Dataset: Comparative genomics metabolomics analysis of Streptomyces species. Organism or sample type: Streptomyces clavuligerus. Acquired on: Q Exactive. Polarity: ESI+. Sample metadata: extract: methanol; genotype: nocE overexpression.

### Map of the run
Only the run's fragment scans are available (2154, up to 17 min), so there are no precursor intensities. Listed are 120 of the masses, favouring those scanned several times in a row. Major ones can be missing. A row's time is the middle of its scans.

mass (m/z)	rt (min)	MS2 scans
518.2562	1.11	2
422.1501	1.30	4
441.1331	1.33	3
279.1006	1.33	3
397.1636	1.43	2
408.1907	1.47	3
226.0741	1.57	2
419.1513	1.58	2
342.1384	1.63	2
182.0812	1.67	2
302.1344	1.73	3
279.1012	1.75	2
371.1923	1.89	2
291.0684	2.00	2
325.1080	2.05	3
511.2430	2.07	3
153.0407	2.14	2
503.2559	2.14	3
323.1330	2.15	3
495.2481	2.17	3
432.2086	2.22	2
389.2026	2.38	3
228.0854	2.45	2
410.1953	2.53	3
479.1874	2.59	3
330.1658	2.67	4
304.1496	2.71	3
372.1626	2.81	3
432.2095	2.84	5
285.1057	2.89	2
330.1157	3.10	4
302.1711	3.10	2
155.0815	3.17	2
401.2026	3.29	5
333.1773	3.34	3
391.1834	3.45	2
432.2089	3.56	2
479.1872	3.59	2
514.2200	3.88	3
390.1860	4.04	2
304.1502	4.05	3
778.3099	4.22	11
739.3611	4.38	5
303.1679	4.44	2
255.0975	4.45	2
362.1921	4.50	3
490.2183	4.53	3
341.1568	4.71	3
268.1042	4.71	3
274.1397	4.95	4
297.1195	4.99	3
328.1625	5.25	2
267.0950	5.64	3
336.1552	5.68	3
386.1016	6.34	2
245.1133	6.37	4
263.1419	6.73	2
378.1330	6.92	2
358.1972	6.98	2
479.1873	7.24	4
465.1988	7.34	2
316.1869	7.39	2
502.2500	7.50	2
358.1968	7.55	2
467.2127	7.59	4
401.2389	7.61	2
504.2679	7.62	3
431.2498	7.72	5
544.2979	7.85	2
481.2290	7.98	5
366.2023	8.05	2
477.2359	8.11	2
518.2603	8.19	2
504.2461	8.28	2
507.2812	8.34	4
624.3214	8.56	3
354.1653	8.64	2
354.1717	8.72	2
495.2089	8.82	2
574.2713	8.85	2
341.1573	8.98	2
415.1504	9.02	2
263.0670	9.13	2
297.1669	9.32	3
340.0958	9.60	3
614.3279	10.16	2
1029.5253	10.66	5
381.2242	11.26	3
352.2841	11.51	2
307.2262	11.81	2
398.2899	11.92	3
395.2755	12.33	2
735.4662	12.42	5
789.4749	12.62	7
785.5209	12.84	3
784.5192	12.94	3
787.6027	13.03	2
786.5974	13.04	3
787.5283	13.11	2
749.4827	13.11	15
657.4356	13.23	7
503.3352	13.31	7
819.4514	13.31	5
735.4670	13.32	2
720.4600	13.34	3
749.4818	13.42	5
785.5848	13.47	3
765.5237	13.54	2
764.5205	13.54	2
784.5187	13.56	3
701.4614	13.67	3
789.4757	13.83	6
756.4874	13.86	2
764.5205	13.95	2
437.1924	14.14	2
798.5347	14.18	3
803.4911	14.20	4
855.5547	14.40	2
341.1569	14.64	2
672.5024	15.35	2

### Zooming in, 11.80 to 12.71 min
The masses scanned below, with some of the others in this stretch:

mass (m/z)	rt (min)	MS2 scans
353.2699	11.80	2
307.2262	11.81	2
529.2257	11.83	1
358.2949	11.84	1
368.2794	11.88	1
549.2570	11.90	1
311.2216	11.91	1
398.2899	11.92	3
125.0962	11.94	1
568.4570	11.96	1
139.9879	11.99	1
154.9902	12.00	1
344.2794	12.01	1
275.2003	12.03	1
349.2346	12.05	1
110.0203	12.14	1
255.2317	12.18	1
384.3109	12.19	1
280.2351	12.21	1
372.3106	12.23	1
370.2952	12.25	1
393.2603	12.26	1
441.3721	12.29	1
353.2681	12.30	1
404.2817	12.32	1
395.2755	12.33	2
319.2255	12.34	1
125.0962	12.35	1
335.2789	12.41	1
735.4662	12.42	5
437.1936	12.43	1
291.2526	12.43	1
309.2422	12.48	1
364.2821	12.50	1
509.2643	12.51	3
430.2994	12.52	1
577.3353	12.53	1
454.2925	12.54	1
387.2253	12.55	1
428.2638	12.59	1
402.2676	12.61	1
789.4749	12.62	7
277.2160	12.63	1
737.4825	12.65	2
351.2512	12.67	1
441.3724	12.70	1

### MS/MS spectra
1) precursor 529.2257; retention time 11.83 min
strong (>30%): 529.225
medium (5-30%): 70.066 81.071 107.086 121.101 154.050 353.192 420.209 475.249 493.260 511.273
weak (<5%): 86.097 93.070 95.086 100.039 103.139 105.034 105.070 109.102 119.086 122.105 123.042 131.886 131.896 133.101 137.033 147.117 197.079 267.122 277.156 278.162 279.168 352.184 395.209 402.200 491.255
By mass alone: 154.050 C7H8NO3+, 147.117 C11H15+, 133.101 C10H13+, 121.101 C9H13+, 119.086 C9H11+, 109.102 C8H13+, 107.086 C8H11+, 105.070 C8H9+, 100.039 C4H6NO2+, 95.086 C7H11+, 93.070 C7H9+, 86.097 C5H12N+, 81.071 C6H9+, 70.066 C4H8N+. Commonly read as 86.097 (leucine or isoleucine immonium), 70.066 (proline immonium), though other structures fit. No confident formula. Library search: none.

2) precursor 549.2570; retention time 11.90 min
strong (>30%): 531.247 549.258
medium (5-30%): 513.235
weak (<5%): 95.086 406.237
Best ion formula, uncertain: C29H38N2NaO7+.
Peak formulas, by exact mass: 95.086 C7H11+; 406.237 C24H33NNaO3+ (loss of C5H5NO4); 531.247 C29H36N2NaO6+ (loss of H2O); 549.258 precursor

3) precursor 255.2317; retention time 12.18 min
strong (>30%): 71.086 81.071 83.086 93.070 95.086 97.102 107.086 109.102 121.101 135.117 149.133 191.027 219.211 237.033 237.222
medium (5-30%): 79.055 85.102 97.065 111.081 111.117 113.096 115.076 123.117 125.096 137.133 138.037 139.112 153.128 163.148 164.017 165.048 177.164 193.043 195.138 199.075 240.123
Composition C16H31O2+; not identified further. Likely class: Fatty Acyls.
Peak formulas, by exact mass: 71.086 C5H11+ (loss of C11H20O2); 79.055 C6H7+; 81.071 C6H9+ (loss of C10H22O2); 83.086 C6H11+ (loss of C10H20O2); 85.102 C6H13+ (loss of C10H18O2); 93.070 C7H9+; 95.086 C7H11+ (loss of C9H20O2); 97.065 C6H9O+ (loss of C10H22O); 97.102 C7H13+ (loss of C9H18O2); 107.086 C8H11+; 109.102 C8H13+ (loss of C8H18O2); 111.081 C7H11O+ (loss of C9H20O); 111.117 C8H15+ (loss of C8H16O2); 113.096 C7H13O+ (loss of C9H18O); 115.076 C6H11O2+ (loss of C10H20); 121.101 C9H13+; 123.117 C9H15+ (loss of C7H16O2); 125.096 C8H13O+ (loss of C8H18O); 135.117 C10H15+; 137.133 C10H17+ (loss of C6H14O2); 139.112 C9H15O+ (loss of C7H16O); 153.128 C10H17O+ (loss of C6H14O); 177.164 C13H21+; 219.211 C16H27+ (loss of 2 H2O); 237.222 C16H29O+ (loss of H2O)

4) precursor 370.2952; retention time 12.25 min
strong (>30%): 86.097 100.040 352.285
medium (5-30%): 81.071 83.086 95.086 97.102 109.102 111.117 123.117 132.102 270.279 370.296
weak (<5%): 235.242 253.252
Composition C21H40NO4+; not identified further. Likely class: Fatty Acyls.
Peak formulas, by exact mass: 81.071 C6H9+; 83.086 C6H11+; 86.097 C5H12N+; 95.086 C7H11+; 97.102 C7H13+; 100.040 C4H6NO2+; 109.102 C8H13+; 111.117 C8H15+; 123.117 C9H15+; 132.102 C6H14NO2+; 235.242 C17H31+ (loss of C4H9NO4); 270.279 C17H36NO+ (loss of C4H4O3); 352.285 C21H38NO3+ (loss of H2O); 370.296 precursor

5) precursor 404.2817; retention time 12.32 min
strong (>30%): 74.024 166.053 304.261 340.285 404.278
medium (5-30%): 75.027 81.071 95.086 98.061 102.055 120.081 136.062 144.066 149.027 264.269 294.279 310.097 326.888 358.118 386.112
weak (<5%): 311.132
Formula candidates: C21H42NO4S+, score 0.76. Top candidate: [M+H]+ of C21H41NO4S. Under C21H42NO4S+: fragment formulas: 340.285 C20H38NO3+, 294.279 C19H36NO+, 264.269 C18H34N+, 166.053 C5H12NO3S+, 149.027 C5H9O3S+, 144.066 C6H10NO3+, 120.081 C8H10N+, 102.055 C4H8NO2+, 98.061 C5H8NO+, 95.086 C7H11+, 81.071 C6H9+, 75.027 C3H7S+, 74.024 C2H4NO2+. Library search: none.

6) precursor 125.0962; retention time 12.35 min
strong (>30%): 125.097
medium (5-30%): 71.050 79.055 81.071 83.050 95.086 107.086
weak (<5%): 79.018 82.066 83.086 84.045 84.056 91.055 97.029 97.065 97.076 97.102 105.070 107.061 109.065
Composition C8H13O+; not identified further.
Peak formulas, by exact mass: 71.050 C4H7O+ (loss of C4H6); 79.055 C6H7+ (loss of C2H6O); 81.071 C6H9+ (loss of C2H4O); 83.050 C5H7O+ (loss of C3H6); 83.086 C6H11+ (loss of C2H2O); 91.055 C7H7+; 95.086 C7H11+ (loss of CH2O); 97.065 C6H9O+ (loss of C2H4); 97.102 C7H13+ (loss of CO); 107.086 C8H11+ (loss of H2O); 109.065 C7H9O+ (loss of CH4); 125.097 precursor

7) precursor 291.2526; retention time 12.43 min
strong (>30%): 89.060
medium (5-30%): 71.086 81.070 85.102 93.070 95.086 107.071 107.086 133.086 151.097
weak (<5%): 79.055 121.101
C16H35O4+; most likely C16H34O4 as [M+H]+. No structure assigned. Likely class: Organooxygen compounds.
Peak formulas, by exact mass: 71.086 C5H11+; 79.055 C6H7+; 81.070 C6H9+; 85.102 C6H13+; 93.070 C7H9+; 95.086 C7H11+; 107.071 C4H11O3+ (loss of C12H24O); 107.086 C8H11+; 121.101 C9H13+; 151.097 C6H15O4+ (loss of C10H20)

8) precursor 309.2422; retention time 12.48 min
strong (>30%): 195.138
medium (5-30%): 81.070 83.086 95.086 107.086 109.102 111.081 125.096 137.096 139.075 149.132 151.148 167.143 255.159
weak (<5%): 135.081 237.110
Composition C19H33O3+; not identified further.
Peak formulas, by exact mass: 81.070 C6H9+; 83.086 C6H11+; 95.086 C7H11+; 107.086 C8H11+; 109.102 C8H13+; 111.081 C7H11O+ (loss of C12H22O2); 125.096 C8H13O+ (loss of C11H20O2); 135.081 C9H11O+ (loss of C10H22O2); 137.096 C9H13O+ (loss of C10H20O2); 139.075 C8H11O2+ (loss of C11H22O); 149.132 C11H17+ (loss of C8H16O3); 151.148 C11H19+ (loss of C8H14O3); 167.143 C11H19O+ (loss of C8H14O2); 195.138 C12H19O2+ (loss of C7H14O)

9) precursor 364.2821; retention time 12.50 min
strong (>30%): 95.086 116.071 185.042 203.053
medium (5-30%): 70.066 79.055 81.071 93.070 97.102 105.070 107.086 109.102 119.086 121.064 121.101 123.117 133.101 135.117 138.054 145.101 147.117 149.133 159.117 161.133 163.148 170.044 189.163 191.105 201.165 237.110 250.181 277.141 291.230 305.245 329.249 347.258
By mass alone: 163.148 C12H19+, 161.133 C12H17+, 159.117 C12H15+, 149.133 C11H17+, 147.117 C11H15+, 145.101 C11H13+, 135.117 C10H15+, 133.101 C10H13+, 123.117 C9H15+, 121.101 C9H13+, 119.086 C9H11+, 116.071 C5H10NO2+, 109.102 C8H13+, 107.086 C8H11+, 105.070 C8H9+, 97.102 C7H13+, 95.086 C7H11+, 93.070 C7H9+, 81.071 C6H9+, 79.055 C6H7+, 70.066 C4H8N+. Commonly read as 70.066 (proline immonium), though other structures fit. No confident formula. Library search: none.

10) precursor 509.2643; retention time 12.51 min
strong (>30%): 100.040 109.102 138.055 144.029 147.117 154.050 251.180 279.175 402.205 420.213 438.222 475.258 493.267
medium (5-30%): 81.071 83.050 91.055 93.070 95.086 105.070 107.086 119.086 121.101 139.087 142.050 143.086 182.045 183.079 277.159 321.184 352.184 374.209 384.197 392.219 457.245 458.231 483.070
Composition C29H37N2O6+; not identified further. Likely class: Prenol lipids.
Peak formulas, by exact mass: 81.071 C6H9+; 83.050 C5H7O+; 91.055 C7H7+; 93.070 C7H9+; 95.086 C7H11+; 100.040 C4H6NO2+; 105.070 C8H9+; 107.086 C8H11+; 109.102 C8H13+; 119.086 C9H11+; 121.101 C9H13+; 138.055 C7H8NO2+; 139.087 C7H11N2O+; 142.050 C6H8NO3+; 143.086 C11H11+; 144.029 C5H6NO4+; 147.117 C11H15+; 154.050 C7H8NO3+; 182.045 C8H8NO4+; 251.180 C19H23+; 277.159 C20H21O+; 279.175 C20H23O+; 352.184 C26H24O+•; 374.209 C22H30O5+•; 384.197 C26H26NO2+; 402.205 C23H30O6+•; 457.245 C26H35NO6+•

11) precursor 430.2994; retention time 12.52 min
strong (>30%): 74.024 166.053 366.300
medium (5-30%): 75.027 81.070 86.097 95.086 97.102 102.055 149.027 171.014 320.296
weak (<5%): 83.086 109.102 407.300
C23H44NO4S+; most likely C23H43NO4S as [M+H]+. No structure assigned. Likely class: Carboxylic acids and derivatives.
Peak formulas, by exact mass: 74.024 C2H4NO2+; 81.070 C6H9+; 83.086 C6H11+; 86.097 C5H12N+; 95.086 C7H11+; 97.102 C7H13+; 102.055 C4H8NO2+; 109.102 C8H13+; 149.027 C5H9O3S+; 166.053 C5H12NO3S+; 320.296 C21H38NO+ (loss of C2H6O3S); 366.300 C22H40NO3+ (loss of CH4OS)

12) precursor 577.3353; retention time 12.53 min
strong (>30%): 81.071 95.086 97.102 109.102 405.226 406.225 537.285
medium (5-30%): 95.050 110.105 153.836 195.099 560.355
Best ion formula, uncertain: C30H50NaO9+.
Peak formulas, by exact mass: 81.071 C6H9+; 95.050 C6H7O+; 95.086 C7H11+; 97.102 C7H13+; 109.102 C8H13+; 195.099 C9H16NaO3+; 405.226 C21H34NaO6+ (loss of C9H16O3)

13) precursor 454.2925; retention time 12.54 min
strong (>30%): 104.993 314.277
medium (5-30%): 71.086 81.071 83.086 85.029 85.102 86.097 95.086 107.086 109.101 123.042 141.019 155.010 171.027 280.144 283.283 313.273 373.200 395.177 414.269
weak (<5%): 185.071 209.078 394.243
Best ion formula, uncertain: C21H45NO7P+.

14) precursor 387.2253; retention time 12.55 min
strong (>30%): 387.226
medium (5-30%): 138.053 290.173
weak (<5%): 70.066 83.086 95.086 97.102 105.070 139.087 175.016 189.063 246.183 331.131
Best ion formula, uncertain: C20H32N2NaO4+.
Peak formulas, by exact mass: 70.066 C4H8N+; 83.086 C6H11+; 95.086 C7H11+; 97.102 C7H13+; 105.070 C8H9+; 138.053 C5H9NNaO2+; 139.087 C7H11N2O+; 189.063 C8H10N2NaO2+ (loss of C12H22O2); 246.183 C14H25NNaO+ (loss of C6H7NO3); 290.173 C15H25NNaO3+ (loss of C5H7NO); 387.226 precursor

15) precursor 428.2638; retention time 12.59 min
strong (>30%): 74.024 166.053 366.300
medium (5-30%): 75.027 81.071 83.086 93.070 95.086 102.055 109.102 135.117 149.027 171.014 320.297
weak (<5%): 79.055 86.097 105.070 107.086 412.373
Composition C22H38NO7+; not identified further. A better scan would help confirm this. Much of the strong signal is not assigned to this ion.

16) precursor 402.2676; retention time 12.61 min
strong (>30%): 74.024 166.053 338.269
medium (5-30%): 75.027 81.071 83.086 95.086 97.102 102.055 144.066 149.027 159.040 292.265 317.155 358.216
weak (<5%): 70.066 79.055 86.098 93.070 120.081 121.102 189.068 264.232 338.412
C21H40NO4S+; most likely C21H39NO4S as [M+H]+. No structure assigned. Likely class: Carboxylic acids and derivatives.
Peak formulas, by exact mass: 70.066 C4H8N+; 74.024 C2H4NO2+; 75.027 C3H7S+; 79.055 C6H7+; 81.071 C6H9+; 83.086 C6H11+; 86.098 C5H12N+; 93.070 C7H9+; 95.086 C7H11+; 97.102 C7H13+; 102.055 C4H8NO2+; 120.081 C8H10N+; 121.102 C9H13+; 144.066 C6H10NO3+; 149.027 C5H9O3S+; 166.053 C5H12NO3S+; 292.265 C19H34NO+ (loss of C2H6O3S); 338.269 C20H36NO3+ (loss of CH4OS)

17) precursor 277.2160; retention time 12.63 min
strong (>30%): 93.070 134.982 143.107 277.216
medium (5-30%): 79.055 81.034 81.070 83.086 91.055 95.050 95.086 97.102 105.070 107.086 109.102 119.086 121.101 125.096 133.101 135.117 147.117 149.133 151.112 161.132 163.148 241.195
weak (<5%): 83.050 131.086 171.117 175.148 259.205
Composition C18H29O2+; not identified further.
Peak formulas, by exact mass: 79.055 C6H7+ (loss of C12H22O2); 81.034 C5H5O+ (loss of C13H24O); 81.070 C6H9+ (loss of C12H20O2); 83.050 C5H7O+ (loss of C13H22O); 83.086 C6H11+ (loss of C12H18O2); 91.055 C7H7+ (loss of C11H22O2); 93.070 C7H9+ (loss of C11H20O2); 95.050 C6H7O+ (loss of C12H22O); 95.086 C7H11+ (loss of C11H18O2); 97.102 C7H13+ (loss of C11H16O2); 105.070 C8H9+ (loss of C10H20O2); 107.086 C8H11+ (loss of C10H18O2); 109.102 C8H13+ (loss of C10H16O2); 119.086 C9H11+ (loss of C9H18O2); 121.101 C9H13+ (loss of C9H16O2); 125.096 C8H13O+ (loss of C10H16O); 131.086 C10H11+ (loss of C8H18O2); 133.101 C10H13+ (loss of C8H16O2); 135.117 C10H15+ (loss of C8H14O2); 143.107 C8H15O2+ (loss of C10H14); 147.117 C11H15+ (loss of C7H14O2); 149.133 C11H17+ (loss of C7H12O2); 151.112 C10H15O+ (loss of C8H14O); 161.132 C12H17+ (loss of C6H12O2); 163.148 C12H19+ (loss of C6H10O2); 175.148 C13H19+ (loss of C5H10O2); 241.195 C18H25+ (loss of 2 H2O); 259.205 C18H27O+ (loss of H2O); 277.216 precursor

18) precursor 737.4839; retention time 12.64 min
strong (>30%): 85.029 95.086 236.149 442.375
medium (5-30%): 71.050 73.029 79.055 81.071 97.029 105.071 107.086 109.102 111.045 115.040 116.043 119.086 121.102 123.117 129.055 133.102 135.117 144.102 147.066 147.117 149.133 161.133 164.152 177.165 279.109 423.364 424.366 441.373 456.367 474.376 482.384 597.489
C41H69O11+; most likely C41H68O11 as [M+H]+. No structure assigned. Likely class: Prenol lipids.
Peak formulas, by exact mass: 71.050 C4H7O+; 73.029 C3H5O2+; 79.055 C6H7+; 81.071 C6H9+; 85.029 C4H5O2+; 95.086 C7H11+; 97.029 C5H5O2+; 105.071 C8H9+; 107.086 C8H11+; 109.102 C8H13+; 111.045 C6H7O2+; 115.040 C5H7O3+; 119.086 C9H11+; 121.102 C9H13+; 123.117 C9H15+; 129.055 C6H9O3+; 133.102 C10H13+; 135.117 C10H15+; 147.066 C6H11O4+; 147.117 C11H15+; 149.133 C11H17+; 161.133 C12H17+; 177.165 C13H21+; 279.109 C11H19O8+; 423.364 C30H47O+; 441.373 C30H49O2+; 597.489 C39H65O4+ (loss of C2H4O7)
Ranked candidates for C41H68O11 [M+H]+: CC1OC(OC2C(OC3CCC4(C)C(CCC5(C)C4CC=C4C6CC(C)(C)CC(O)C6(C)CCC45C)C3(C)CO)OCC(O)C2O)C(O)C(O)C1O (in silico) (0.09); C=C(C)C=CCC(C)(O)C1CCC2(C)C1C(OC1OC(C)C(O)C(O)C1O)CC1C3(C)CCC(OC4OC(CO)C(O)C4O)C(C)(C)C3CCC12C (0.04); not listed (0.87)

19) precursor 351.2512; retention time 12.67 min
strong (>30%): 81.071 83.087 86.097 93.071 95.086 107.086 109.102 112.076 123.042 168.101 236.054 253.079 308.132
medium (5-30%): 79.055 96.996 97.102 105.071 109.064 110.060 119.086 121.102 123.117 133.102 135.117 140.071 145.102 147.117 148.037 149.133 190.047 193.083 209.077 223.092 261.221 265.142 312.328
By mass alone: 149.133 C11H17+, 147.117 C11H15+, 145.102 C11H13+, 140.071 C7H10NO2+, 135.117 C10H15+, 133.102 C10H13+, 123.117 C9H15+, 119.086 C9H11+, 112.076 C6H10NO+, 110.060 C6H8NO+, 107.086 C8H11+, 95.086 C7H11+. No confident formula. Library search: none.

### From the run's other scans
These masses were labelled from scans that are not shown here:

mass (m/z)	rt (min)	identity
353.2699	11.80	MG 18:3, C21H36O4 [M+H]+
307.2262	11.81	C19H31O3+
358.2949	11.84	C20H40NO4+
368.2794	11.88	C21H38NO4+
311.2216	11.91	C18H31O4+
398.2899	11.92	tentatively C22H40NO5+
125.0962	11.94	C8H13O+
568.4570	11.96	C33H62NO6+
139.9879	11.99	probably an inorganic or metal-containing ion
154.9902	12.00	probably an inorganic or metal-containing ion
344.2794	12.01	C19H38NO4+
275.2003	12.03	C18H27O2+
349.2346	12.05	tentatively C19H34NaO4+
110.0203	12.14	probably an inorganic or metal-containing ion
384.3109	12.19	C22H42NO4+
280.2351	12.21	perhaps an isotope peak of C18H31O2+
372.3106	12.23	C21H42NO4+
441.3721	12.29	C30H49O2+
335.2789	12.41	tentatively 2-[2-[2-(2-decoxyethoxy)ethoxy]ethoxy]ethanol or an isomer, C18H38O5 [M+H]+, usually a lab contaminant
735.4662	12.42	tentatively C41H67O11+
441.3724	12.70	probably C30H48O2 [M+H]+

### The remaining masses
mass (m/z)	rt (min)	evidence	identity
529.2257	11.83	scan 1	unassigned
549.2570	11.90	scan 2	tentatively C29H38N2NaO7+
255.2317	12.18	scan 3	C16H31O2+
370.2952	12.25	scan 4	C21H40NO4+
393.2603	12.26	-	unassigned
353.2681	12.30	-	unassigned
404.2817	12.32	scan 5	unassigned
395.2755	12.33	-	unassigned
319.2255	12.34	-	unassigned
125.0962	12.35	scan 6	C8H13O+
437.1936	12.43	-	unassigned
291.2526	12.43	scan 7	probably C16H34O4 [M+H]+
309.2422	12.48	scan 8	C19H33O3+
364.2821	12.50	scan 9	unassigned
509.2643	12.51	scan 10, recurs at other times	C29H37N2O6+ (perhaps background, or a peak's tail)
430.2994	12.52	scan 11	probably C23H43NO4S [M+H]+
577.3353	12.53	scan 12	tentatively C30H50NaO9+
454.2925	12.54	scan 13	tentatively C21H45NO7P+
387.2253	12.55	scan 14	tentatively C20H32N2NaO4+
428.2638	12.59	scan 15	probably C22H38NO7+ (the spectrum may be mixed)
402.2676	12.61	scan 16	probably C21H39NO4S [M+H]+
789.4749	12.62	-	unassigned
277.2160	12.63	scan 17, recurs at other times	C18H29O2+ (perhaps background, or a peak's tail)
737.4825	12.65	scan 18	probably C41H68O11 [M+H]+
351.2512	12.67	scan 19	unassigned